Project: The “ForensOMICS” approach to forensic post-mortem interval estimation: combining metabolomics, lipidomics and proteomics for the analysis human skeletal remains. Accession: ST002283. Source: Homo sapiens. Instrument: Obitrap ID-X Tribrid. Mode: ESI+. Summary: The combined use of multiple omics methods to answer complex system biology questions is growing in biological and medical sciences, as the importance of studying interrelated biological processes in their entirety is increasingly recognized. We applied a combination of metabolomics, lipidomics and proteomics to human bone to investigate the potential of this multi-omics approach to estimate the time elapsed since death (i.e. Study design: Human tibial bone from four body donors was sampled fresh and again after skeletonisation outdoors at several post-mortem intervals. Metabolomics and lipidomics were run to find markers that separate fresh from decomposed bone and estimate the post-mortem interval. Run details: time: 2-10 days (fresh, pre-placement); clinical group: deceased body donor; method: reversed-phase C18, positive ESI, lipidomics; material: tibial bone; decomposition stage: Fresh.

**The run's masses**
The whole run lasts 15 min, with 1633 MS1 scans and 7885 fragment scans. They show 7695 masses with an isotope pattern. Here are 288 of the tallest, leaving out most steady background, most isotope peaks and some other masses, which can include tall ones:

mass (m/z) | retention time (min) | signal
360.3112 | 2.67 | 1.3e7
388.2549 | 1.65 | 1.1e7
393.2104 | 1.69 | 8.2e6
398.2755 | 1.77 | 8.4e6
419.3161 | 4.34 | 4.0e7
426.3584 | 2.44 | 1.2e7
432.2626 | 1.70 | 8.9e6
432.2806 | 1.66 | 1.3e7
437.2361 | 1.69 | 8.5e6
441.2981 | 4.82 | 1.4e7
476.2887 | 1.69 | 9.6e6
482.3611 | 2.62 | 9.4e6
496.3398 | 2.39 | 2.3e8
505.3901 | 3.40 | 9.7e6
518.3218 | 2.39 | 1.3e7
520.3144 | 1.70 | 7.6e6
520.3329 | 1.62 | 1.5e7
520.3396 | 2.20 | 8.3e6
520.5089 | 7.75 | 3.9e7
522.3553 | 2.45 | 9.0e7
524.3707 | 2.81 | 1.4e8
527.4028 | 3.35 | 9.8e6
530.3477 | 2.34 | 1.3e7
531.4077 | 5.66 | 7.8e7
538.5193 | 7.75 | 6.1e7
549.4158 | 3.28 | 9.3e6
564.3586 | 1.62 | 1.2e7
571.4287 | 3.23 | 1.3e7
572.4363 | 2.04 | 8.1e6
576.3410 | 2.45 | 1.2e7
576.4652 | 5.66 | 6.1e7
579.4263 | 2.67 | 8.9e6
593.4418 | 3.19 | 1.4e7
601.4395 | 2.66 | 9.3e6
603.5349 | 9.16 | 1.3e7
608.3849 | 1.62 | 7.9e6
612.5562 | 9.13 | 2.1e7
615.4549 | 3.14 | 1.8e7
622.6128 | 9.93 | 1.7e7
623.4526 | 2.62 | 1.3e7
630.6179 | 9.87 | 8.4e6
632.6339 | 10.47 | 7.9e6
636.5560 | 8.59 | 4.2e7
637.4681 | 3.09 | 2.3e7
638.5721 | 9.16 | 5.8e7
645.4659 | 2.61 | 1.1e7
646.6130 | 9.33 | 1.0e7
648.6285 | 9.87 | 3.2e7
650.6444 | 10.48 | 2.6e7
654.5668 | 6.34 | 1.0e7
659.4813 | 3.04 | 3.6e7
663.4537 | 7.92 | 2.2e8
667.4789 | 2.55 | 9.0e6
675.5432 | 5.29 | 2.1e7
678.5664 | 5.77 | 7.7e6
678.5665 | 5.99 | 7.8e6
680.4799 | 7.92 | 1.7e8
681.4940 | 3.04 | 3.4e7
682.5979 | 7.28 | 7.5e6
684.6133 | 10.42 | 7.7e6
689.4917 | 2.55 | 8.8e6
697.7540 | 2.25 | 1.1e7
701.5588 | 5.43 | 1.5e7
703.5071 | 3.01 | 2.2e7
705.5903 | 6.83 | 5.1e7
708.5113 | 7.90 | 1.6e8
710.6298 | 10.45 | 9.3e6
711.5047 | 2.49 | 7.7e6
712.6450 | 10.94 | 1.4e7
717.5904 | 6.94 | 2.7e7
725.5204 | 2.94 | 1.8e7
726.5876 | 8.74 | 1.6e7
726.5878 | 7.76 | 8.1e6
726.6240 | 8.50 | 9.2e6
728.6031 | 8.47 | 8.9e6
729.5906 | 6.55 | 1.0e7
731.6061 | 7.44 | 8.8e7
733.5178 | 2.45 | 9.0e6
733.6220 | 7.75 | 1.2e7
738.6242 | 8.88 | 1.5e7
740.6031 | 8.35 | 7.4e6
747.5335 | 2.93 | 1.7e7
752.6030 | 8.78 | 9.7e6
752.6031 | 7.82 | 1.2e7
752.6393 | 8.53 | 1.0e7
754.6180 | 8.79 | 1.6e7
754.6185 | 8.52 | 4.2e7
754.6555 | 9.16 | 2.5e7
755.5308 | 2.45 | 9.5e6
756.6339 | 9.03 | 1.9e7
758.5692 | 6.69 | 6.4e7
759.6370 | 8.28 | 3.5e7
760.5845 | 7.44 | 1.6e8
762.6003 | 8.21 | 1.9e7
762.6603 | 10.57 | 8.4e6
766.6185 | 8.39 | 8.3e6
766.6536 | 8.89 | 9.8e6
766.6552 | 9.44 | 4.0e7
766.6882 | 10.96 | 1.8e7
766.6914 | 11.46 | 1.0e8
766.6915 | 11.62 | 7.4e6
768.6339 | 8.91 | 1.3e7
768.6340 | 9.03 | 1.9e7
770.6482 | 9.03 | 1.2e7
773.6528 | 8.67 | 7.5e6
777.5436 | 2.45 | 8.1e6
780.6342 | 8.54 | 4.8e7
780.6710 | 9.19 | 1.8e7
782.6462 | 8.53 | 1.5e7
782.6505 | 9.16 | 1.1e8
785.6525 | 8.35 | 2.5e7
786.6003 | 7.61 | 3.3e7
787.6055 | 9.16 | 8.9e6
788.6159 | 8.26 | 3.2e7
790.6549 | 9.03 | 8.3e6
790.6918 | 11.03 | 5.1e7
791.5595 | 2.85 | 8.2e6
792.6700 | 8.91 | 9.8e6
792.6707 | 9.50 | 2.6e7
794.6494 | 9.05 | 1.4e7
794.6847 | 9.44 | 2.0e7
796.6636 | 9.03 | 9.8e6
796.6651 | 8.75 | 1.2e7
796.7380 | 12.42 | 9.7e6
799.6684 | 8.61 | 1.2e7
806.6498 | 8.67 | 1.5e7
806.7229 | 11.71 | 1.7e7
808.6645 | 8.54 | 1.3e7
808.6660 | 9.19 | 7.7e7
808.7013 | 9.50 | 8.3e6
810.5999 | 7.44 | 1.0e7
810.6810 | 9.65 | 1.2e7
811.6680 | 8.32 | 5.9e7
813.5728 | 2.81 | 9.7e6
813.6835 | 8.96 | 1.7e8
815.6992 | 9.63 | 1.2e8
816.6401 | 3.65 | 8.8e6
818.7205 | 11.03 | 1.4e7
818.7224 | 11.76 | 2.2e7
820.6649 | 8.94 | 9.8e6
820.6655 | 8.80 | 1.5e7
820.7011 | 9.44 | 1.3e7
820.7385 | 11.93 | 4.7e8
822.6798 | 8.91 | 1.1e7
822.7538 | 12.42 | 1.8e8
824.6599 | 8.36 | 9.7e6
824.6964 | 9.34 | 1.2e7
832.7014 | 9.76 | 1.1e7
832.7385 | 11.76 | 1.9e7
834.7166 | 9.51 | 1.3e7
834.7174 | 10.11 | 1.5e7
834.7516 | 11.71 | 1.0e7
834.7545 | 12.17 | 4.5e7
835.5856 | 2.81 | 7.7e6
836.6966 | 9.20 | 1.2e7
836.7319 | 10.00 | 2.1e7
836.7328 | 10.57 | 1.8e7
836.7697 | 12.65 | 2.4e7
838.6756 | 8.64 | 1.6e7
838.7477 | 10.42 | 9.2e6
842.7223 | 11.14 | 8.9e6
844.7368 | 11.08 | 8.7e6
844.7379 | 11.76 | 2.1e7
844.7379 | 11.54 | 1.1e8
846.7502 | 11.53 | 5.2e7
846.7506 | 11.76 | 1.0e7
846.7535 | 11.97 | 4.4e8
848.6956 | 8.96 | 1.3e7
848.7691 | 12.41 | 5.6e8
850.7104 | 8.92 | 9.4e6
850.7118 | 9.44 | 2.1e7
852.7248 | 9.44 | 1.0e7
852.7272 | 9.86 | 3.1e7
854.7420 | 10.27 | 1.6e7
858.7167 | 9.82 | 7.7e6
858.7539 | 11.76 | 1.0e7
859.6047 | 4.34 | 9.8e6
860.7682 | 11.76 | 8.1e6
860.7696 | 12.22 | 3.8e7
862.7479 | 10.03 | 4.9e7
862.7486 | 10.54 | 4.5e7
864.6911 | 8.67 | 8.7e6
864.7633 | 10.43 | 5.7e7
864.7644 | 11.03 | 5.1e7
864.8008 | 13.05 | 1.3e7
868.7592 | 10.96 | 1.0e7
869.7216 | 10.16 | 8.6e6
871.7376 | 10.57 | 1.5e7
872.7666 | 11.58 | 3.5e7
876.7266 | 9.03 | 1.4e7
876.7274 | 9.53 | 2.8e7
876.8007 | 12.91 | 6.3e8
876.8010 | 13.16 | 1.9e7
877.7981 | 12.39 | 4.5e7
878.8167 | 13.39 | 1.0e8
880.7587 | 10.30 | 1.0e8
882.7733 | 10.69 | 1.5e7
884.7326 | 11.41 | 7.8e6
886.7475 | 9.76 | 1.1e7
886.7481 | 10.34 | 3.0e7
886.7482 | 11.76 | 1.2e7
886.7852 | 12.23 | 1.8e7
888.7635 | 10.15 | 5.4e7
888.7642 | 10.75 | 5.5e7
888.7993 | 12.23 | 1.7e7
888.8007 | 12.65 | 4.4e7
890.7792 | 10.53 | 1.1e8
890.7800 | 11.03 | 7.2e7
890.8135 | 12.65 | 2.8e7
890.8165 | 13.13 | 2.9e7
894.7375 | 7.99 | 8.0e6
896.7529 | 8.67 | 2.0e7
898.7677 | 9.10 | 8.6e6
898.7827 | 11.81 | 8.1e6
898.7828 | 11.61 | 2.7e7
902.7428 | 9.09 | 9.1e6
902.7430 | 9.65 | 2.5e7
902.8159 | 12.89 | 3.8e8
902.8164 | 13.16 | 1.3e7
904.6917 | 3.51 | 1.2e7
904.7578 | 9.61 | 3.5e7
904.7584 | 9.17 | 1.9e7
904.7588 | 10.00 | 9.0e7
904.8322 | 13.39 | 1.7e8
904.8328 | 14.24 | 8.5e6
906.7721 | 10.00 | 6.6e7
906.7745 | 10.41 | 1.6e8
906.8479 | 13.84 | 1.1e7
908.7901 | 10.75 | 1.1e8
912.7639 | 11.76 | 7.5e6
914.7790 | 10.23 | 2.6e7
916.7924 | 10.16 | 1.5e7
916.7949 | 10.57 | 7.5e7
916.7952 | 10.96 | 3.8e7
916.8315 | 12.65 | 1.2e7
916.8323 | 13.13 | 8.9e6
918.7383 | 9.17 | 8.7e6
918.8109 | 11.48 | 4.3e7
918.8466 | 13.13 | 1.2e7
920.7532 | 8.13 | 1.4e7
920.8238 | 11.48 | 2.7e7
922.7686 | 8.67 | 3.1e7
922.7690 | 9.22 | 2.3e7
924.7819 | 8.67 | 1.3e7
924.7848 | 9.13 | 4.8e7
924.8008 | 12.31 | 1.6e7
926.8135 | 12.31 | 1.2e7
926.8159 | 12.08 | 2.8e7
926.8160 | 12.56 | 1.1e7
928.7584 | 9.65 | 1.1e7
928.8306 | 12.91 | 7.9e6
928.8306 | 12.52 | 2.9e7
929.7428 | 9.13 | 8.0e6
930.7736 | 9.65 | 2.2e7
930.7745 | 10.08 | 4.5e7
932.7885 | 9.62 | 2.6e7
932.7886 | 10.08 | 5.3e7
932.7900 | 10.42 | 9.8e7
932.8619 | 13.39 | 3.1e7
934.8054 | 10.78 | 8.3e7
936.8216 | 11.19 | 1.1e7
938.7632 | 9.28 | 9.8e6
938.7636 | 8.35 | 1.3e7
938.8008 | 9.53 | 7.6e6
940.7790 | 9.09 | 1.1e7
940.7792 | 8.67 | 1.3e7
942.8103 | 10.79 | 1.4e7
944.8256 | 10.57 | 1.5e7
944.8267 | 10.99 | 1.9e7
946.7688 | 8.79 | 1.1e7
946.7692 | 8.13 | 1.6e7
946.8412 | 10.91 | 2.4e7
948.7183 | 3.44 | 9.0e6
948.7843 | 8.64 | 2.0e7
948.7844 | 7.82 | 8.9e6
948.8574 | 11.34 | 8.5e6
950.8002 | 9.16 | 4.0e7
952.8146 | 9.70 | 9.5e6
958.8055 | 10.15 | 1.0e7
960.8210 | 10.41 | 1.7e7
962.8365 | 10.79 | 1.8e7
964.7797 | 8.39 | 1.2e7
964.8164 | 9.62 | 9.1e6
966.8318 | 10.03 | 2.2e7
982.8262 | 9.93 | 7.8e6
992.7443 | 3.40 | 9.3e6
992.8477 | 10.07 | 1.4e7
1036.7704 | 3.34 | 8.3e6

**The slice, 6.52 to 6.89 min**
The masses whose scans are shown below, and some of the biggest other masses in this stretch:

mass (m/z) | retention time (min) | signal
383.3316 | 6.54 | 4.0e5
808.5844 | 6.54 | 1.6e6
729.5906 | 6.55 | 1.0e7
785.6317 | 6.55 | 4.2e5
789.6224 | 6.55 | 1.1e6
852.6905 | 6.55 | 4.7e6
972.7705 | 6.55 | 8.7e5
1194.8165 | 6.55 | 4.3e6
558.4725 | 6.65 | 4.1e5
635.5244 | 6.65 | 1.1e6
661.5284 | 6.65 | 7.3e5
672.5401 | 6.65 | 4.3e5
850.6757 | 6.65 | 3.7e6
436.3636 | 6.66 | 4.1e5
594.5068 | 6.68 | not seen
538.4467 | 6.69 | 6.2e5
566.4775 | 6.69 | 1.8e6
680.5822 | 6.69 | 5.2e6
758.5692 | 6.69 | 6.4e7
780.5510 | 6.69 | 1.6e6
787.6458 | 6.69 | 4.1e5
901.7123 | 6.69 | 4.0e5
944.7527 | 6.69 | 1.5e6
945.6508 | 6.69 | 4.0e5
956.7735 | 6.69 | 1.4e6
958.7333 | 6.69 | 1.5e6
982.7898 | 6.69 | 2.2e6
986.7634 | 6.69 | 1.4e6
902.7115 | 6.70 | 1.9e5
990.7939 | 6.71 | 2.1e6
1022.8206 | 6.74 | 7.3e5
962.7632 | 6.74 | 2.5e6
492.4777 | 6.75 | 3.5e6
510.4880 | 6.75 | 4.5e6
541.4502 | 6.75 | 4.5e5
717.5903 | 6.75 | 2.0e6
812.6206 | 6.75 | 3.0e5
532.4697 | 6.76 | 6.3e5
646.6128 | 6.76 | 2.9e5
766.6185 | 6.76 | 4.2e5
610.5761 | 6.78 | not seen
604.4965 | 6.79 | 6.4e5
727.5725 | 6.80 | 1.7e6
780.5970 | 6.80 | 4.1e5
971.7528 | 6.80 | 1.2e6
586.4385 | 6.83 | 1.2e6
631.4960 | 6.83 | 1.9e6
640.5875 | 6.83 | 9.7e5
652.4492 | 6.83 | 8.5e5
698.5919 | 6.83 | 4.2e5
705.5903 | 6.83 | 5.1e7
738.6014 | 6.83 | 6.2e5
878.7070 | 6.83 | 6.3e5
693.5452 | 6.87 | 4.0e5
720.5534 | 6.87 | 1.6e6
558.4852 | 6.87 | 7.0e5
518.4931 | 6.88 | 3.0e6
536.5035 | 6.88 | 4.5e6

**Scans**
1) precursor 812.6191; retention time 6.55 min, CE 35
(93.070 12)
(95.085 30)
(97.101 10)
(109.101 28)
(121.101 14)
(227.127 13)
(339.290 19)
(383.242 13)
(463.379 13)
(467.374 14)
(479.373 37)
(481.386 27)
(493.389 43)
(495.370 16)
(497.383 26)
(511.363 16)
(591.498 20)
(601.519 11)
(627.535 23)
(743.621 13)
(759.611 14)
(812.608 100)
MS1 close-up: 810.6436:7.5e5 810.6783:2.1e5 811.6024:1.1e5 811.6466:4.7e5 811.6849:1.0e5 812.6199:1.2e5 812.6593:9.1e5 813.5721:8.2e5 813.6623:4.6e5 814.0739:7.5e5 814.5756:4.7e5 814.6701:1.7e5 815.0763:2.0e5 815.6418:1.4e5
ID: Fragments with one fitting formula: 121.101 C9H13+, 109.101 C8H13+, 97.101 C7H13+, 95.085 C7H11+, 93.070 C7H9+. The spectrum may be mixed.

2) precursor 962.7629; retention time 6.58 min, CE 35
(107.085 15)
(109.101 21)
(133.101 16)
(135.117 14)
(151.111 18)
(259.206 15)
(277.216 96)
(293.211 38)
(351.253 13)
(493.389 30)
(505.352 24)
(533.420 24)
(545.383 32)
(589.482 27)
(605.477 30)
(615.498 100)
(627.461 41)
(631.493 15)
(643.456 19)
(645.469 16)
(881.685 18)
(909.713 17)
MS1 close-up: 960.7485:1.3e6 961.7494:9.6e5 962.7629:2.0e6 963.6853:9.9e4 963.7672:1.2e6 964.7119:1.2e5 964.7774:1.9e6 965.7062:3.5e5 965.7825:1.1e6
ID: Ion formula probably C57H104NO10+.
Assigned peaks:
909.713: C57H97O8+ loss of 2 H2O + NH3
881.685: C55H93O8+
645.469: C39H65O7+
631.493: C39H67O6+
615.498: C39H67O5+
605.477: C37H65O6+
589.482: C37H65O5+
545.383: C33H53O6+
533.420: C33H57O5+
505.352: C30H49O6+
493.389: C30H53O5+
351.253: C21H35O4+
293.211: C18H29O3+
277.216: C18H29O2+
259.206: C18H27O+
151.111: C10H15O+
135.117: C10H15+
133.101: C10H13+
109.101: C8H13+
107.085: C8H11+

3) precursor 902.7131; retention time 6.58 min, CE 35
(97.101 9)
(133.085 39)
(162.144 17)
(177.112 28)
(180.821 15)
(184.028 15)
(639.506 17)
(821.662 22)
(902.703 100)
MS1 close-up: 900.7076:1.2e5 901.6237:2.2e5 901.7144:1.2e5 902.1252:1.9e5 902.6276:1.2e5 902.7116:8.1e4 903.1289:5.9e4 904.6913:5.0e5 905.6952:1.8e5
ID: Ion formula probably C58H94NO6+. What was isolated is the M+2 isotope of that ion. The spectrum may be mixed.

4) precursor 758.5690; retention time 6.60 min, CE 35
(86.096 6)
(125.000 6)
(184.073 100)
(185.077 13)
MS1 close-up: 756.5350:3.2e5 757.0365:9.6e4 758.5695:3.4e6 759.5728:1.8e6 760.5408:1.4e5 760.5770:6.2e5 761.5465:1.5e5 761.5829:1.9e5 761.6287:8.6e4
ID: Tentatively the lipid PC 34:2 (C42H80NO8P, [M+H]+).
Assigned peaks:
184.073: C5H15NO4P+
125.000: C2H6O4P+
86.096: C5H12N+

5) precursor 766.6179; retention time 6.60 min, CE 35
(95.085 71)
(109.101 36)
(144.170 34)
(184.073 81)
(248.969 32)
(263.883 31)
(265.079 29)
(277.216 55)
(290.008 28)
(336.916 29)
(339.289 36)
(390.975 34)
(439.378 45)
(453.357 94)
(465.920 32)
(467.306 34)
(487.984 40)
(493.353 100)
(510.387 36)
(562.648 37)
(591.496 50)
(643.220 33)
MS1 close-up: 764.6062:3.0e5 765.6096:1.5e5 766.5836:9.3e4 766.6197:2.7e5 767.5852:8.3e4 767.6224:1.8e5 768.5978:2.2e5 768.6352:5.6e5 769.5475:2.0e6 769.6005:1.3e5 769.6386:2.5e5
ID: Fragments with one fitting formula: 109.101 C8H13+, 95.085 C7H11+.

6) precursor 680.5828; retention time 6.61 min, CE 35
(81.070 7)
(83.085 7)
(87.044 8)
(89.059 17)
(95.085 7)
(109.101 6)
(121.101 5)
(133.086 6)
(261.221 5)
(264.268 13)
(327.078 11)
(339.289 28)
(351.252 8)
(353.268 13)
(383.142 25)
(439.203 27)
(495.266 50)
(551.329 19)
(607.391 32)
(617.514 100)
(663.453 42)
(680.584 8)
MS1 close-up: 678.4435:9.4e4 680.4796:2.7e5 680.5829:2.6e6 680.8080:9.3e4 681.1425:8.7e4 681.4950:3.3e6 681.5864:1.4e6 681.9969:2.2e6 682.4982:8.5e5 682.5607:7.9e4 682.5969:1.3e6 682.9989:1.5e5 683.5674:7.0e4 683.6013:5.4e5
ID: Ion formula probably C41H78NO6+.

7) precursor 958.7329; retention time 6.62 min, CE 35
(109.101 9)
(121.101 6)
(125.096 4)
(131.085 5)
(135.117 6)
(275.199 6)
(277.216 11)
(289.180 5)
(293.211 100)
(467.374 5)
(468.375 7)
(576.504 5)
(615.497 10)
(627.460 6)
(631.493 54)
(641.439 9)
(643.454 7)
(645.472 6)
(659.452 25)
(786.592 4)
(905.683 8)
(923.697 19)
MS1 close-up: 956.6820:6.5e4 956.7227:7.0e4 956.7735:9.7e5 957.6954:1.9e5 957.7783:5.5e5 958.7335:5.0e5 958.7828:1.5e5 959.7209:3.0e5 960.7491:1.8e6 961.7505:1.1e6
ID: Precursor loses H2O + NH3 to 923.697. Fragments with one fitting formula: 135.117 C10H15+, 131.085 C10H11+, 121.101 C9H13+, 109.101 C8H13+.

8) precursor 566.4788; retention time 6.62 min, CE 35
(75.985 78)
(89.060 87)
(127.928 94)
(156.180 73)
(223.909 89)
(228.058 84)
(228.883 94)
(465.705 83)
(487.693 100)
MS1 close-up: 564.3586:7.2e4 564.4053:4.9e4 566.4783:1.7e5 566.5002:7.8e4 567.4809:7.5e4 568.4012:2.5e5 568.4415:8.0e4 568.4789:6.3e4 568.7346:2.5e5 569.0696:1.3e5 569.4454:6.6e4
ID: Ion formula probably C34H64NO5+. A better scan would help confirm this. Much of the strong signal is not assigned to this ion.

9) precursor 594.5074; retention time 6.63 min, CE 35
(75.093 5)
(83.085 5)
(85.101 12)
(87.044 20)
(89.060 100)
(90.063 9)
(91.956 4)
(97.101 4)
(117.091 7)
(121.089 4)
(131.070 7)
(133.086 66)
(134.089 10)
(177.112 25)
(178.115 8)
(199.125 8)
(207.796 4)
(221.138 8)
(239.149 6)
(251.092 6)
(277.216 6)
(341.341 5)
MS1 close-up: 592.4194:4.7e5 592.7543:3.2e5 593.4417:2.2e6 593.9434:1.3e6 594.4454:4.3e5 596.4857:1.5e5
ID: Likely formula C36H64O5 ([M+NH4]+, ion C36H68NO5+). A better scan would help confirm this.
Assigned peaks:
341.341: C22H45O2+
277.216: C18H29O2+
131.070: C6H11O3+
117.091: C6H13O2+
87.044: C4H7O2+
85.101: C6H13+
83.085: C6H11+

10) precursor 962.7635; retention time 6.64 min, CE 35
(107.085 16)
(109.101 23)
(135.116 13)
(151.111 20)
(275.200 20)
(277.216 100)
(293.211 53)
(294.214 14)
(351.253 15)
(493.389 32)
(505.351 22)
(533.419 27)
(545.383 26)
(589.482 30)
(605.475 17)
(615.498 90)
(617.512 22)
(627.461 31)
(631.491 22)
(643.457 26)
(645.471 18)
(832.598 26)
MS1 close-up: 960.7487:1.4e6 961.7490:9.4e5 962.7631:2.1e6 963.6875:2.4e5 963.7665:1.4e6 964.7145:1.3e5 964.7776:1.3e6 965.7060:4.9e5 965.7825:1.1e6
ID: Ion formula probably C57H104NO10+.
Assigned peaks:
645.471: C39H65O7+
631.491: C39H67O6+
617.512: C39H69O5+
615.498: C39H67O5+
605.475: C37H65O6+
589.482: C37H65O5+
545.383: C33H53O6+
533.419: C33H57O5+
505.351: C30H49O6+
493.389: C30H53O5+
351.253: C21H35O4+
293.211: C18H29O3+
277.216: C18H29O2+
275.200: C18H27O2+
151.111: C10H15O+
135.116: C10H15+
109.101: C8H13+
107.085: C8H11+

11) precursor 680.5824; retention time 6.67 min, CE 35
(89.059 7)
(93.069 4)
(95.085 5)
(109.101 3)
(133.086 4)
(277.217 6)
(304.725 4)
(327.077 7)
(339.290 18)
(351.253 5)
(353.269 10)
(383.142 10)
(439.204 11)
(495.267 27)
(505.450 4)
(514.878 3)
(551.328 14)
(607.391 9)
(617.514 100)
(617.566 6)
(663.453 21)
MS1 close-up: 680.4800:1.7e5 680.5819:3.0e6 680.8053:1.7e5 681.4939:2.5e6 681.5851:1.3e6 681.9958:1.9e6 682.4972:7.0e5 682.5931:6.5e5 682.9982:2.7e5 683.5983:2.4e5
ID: Ion formula probably C41H78NO6+.
Assigned peaks:
617.514: C39H69O5+
353.269: C21H37O4+
351.253: C21H35O4+
339.290: C21H39O3+
277.217: C18H29O2+
95.085: C7H11+
93.069: C7H9+

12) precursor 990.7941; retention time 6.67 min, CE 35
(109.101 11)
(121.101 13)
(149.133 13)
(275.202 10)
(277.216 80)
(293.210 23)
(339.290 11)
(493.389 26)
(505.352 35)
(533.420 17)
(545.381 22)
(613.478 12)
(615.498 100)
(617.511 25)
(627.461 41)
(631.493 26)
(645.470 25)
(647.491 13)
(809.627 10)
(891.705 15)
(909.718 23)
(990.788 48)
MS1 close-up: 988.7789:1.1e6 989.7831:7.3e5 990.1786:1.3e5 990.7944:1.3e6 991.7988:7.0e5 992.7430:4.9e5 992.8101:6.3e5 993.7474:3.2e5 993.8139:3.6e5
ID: Fragments with one fitting formula: 149.133 C11H17+, 121.101 C9H13+, 109.101 C8H13+.

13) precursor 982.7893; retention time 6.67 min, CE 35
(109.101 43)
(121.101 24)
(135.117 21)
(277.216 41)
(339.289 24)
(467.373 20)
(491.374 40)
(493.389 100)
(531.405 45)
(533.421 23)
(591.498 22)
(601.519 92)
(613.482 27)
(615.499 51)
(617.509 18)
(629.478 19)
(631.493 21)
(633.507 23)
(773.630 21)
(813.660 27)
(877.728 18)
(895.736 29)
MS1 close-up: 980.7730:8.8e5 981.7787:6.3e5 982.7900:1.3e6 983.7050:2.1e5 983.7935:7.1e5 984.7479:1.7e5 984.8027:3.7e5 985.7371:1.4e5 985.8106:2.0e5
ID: Fragments with one fitting formula: 135.117 C10H15+, 121.101 C9H13+, 109.101 C8H13+.

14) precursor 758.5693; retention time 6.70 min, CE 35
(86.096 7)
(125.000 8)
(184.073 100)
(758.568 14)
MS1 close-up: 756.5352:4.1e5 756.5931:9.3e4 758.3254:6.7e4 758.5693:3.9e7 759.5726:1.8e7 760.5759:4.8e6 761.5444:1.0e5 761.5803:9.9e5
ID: Likely the lipid PC 34:2 (C42H80NO8P, [M+H]+).
Assigned peaks:
758.568: C42H81NO8P+ (precursor)
184.073: C5H15NO4P+
125.000: C2H6O4P+
86.096: C5H12N+

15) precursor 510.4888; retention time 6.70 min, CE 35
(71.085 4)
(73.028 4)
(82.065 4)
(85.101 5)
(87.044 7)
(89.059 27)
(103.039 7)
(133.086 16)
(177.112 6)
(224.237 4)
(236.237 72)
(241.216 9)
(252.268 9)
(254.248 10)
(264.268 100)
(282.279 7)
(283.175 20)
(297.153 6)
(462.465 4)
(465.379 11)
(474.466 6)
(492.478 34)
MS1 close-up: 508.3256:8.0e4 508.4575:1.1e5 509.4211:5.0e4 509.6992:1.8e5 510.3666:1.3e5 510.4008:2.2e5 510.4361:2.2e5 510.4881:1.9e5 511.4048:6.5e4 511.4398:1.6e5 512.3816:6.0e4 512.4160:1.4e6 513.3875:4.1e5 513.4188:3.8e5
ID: Tentatively the lipid Cer 32:1;O2 (C32H63NO3, [M+H]+). The spectrum may be mixed.
Assigned peaks:
492.478: C32H62NO2+ loss of H2O
474.466: C32H60NO+ loss of 2 H2O
282.279: C18H36NO+
264.268: C18H34N+
254.248: C16H32NO+
252.268: C17H34N+
241.216: C15H29O2+
236.237: C16H30N+
224.237: C15H30N+
103.039: C4H7O3+
87.044: C4H7O2+
85.101: C6H13+
82.065: C5H8N+
73.028: C3H5O2+
71.085: C5H11+

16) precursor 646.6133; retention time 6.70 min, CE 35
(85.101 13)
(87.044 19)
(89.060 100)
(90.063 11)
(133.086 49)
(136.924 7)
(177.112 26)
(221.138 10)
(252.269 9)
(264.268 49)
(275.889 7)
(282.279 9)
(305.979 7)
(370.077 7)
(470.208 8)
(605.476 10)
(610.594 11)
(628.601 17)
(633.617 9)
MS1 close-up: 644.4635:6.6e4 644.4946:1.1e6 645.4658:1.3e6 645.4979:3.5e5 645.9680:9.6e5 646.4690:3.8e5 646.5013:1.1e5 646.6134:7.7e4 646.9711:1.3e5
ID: Fragments with one fitting formula: 133.086 C6H13O3+, 89.060 C4H9O2+, 87.044 C4H7O2+, 85.101 C6H13+. The spectrum may be mixed.

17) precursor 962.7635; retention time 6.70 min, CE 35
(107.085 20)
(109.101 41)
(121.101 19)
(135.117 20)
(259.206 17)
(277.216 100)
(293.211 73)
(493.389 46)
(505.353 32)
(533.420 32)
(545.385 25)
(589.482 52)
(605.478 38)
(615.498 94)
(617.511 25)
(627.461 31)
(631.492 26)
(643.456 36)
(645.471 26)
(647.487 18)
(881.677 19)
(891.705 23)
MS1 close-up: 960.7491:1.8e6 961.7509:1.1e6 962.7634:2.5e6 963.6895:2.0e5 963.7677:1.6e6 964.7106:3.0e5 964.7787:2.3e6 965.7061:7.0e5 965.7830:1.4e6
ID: Ion formula probably C57H104NO10+.
Assigned peaks:
891.705: C57H95O7+
647.487: C39H67O7+
645.471: C39H65O7+
631.492: C39H67O6+
617.511: C39H69O5+
615.498: C39H67O5+
605.478: C37H65O6+
589.482: C37H65O5+
545.385: C33H53O6+
533.420: C33H57O5+
493.389: C30H53O5+
293.211: C18H29O3+
277.216: C18H29O2+
259.206: C18H27O+
135.117: C10H15+
121.101: C9H13+
109.101: C8H13+
107.085: C8H11+

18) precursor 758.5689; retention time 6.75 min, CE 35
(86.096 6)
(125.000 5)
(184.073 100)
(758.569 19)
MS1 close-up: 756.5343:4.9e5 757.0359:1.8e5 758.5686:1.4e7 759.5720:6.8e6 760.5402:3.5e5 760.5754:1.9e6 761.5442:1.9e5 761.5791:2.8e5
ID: [M+H]+ of PC 34:2, C42H80NO8P.
Assigned peaks:
758.569: C42H81NO8P+ (precursor)
184.073: C5H15NO4P+
125.000: C2H6O4P+
86.096: C5H12N+

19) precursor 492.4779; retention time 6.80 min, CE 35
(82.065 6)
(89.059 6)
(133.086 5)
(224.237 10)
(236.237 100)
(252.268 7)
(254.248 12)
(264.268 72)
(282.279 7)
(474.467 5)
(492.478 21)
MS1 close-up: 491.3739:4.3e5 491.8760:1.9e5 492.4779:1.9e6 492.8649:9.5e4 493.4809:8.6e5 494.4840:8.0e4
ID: Comes out with scan 15, and the two masses fit one molecule, C32H63NO3, as [M+H]+ there and [M+H-H2O]+ here. That would make the ion C32H62NO2+.
Assigned peaks:
492.478: C32H62NO2+ (precursor)
474.467: C32H60NO+ loss of H2O
282.279: C18H36NO+
264.268: C18H34N+
254.248: C16H32NO+
252.268: C17H34N+
236.237: C16H30N+
224.237: C15H30N+
82.065: C5H8N+

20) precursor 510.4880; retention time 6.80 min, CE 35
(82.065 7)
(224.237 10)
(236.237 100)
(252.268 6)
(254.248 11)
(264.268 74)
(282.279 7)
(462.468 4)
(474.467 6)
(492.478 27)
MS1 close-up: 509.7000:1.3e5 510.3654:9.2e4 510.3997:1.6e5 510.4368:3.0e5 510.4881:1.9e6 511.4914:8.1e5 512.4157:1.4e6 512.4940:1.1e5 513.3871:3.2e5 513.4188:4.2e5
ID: ceramide; Cer 32:1;O2; C32H63NO3; [M+H]+.
Assigned peaks:
492.478: C32H62NO2+ loss of H2O
474.467: C32H60NO+ loss of 2 H2O
282.279: C18H36NO+
264.268: C18H34N+
254.248: C16H32NO+
252.268: C17H34N+
236.237: C16H30N+
224.237: C15H30N+
82.065: C5H8N+

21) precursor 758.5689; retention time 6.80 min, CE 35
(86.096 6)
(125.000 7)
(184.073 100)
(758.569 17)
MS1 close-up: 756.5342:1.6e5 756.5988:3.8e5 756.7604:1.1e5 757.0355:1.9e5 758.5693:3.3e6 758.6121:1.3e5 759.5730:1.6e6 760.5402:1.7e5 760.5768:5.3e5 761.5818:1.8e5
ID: Likely formula C42H80NO8P ([M+H]+, ion C42H81NO8P+).
Assigned peaks:
758.569: C42H81NO8P+ (precursor)
184.073: C5H15NO4P+
125.000: C2H6O4P+
86.096: C5H12N+

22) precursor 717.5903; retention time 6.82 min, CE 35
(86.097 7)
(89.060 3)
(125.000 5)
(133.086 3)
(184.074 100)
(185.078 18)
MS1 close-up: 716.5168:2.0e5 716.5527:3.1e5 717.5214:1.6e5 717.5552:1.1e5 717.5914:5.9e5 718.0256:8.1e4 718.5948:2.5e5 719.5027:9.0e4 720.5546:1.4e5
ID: Likely formula C40H81N2O6P ([M+H]+, ion C40H82N2O6P+).
Assigned peaks:
125.000: C2H6O4P+
86.097: C5H12N+

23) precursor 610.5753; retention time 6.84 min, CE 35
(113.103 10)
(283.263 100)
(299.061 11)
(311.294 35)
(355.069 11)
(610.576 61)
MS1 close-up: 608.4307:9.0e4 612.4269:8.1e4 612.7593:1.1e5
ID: Ion formula C38H76NO4+; adduct and structure open.
Structure candidates for C38H76NO4 [M]+, most likely first:
bis(2-hexadecanoyloxyethyl)-dimethylazanium, CCCCCCCCCCCCCCCC(=O)OCC[N+](C)(C)CCOC(=O)CCCCCCCCCCCCCCC, p=16%
none of these, p=84%
Assigned peaks:
610.576: C38H76NO4+ (precursor)
311.294: C20H39O2+
283.263: C18H35O2+

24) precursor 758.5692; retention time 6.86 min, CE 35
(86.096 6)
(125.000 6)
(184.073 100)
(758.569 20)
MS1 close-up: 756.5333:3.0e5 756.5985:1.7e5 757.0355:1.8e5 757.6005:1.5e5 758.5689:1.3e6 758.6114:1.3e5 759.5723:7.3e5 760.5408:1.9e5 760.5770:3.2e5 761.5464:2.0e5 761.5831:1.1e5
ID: PC 34:2, C42H80NO8P, [M+H]+; phosphatidylcholine by its class-specific fragments.
Assigned peaks:
758.569: C42H81NO8P+ (precursor)
184.073: C5H15NO4P+
125.000: C2H6O4P+
86.096: C5H12N+

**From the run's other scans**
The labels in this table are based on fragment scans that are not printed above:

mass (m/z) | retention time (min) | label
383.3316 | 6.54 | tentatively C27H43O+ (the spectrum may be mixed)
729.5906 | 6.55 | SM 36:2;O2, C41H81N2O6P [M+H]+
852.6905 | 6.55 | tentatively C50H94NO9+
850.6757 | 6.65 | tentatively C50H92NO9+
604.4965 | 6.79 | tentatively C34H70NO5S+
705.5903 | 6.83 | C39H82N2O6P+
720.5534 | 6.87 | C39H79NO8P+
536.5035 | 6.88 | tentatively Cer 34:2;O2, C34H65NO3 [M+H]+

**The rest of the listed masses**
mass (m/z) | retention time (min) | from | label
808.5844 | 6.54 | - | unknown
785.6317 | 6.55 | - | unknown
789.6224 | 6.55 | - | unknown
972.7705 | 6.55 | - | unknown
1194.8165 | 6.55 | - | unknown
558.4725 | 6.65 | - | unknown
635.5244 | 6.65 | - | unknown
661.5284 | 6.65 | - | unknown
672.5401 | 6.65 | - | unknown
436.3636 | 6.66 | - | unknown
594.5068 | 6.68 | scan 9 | probably C36H64O5 [M+NH4]+ (not in the survey scan, so doubtful)
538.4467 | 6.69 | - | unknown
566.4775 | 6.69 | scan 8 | tentatively C34H64NO5+ (the spectrum may be mixed)
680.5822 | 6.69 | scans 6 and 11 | tentatively C41H78NO6+
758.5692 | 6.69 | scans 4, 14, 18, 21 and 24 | likely PC 34:2, C42H80NO8P [M+H]+
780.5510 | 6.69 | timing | probably [M+Na]+ of the molecule that gives 758.5692 (likely PC 34:2)
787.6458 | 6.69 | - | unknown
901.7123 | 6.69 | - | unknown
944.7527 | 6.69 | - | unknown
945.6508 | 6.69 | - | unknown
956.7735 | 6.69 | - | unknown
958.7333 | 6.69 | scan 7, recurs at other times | unknown (perhaps background, or a peak's tail)
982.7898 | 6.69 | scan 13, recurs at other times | unknown (perhaps background, or a peak's tail)
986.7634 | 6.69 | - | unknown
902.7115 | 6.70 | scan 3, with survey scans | probably an isotope peak of 901.7123
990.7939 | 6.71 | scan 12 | unknown
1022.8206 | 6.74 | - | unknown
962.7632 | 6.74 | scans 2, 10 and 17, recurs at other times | tentatively C57H104NO10+ (perhaps background, or a peak's tail)
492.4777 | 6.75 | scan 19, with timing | probably [M+H-H2O]+ of the molecule that gives 510.4880 (Cer 32:1;O2)
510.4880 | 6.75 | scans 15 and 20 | Cer 32:1;O2, C32H63NO3 [M+H]+
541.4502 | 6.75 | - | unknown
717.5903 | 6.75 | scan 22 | probably C40H81N2O6P [M+H]+
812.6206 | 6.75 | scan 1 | unknown
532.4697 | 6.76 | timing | probably [M+Na]+ of the molecule that gives 510.4880 (Cer 32:1;O2)
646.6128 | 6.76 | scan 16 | unknown
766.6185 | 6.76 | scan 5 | unknown
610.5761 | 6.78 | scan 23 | C38H76NO4+ (not in the survey scan, so doubtful)
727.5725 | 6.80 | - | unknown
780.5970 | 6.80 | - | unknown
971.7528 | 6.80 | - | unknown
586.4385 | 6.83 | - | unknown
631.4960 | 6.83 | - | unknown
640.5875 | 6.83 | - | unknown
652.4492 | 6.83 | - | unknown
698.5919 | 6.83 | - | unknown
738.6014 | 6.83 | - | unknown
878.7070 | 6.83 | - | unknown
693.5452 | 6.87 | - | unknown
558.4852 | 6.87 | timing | probably [M+Na]+ of the molecule that gives 536.5035 (tentatively Cer 34:2;O2)
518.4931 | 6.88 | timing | probably [M+H-H2O]+ of the molecule that gives 536.5035 (tentatively Cer 34:2;O2)

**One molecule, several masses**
- At 6.69 min, 2 masses probably come from one molecule, likely PC 34:2 (C42H80NO8P): 758.5692 [M+H]+ and 780.5510 [M+Na]+.
- At 6.75 min, 3 masses probably come from one molecule, Cer 32:1;O2 (C32H63NO3): 510.4880 [M+H]+, 532.4697 [M+Na]+ and 492.4777 [M+H-H2O]+.
- At 6.88 min, 3 masses probably come from one molecule, tentatively Cer 34:2;O2 (C34H65NO3): 536.5035 [M+H]+, 558.4852 [M+Na]+ and 518.4931 [M+H-H2O]+.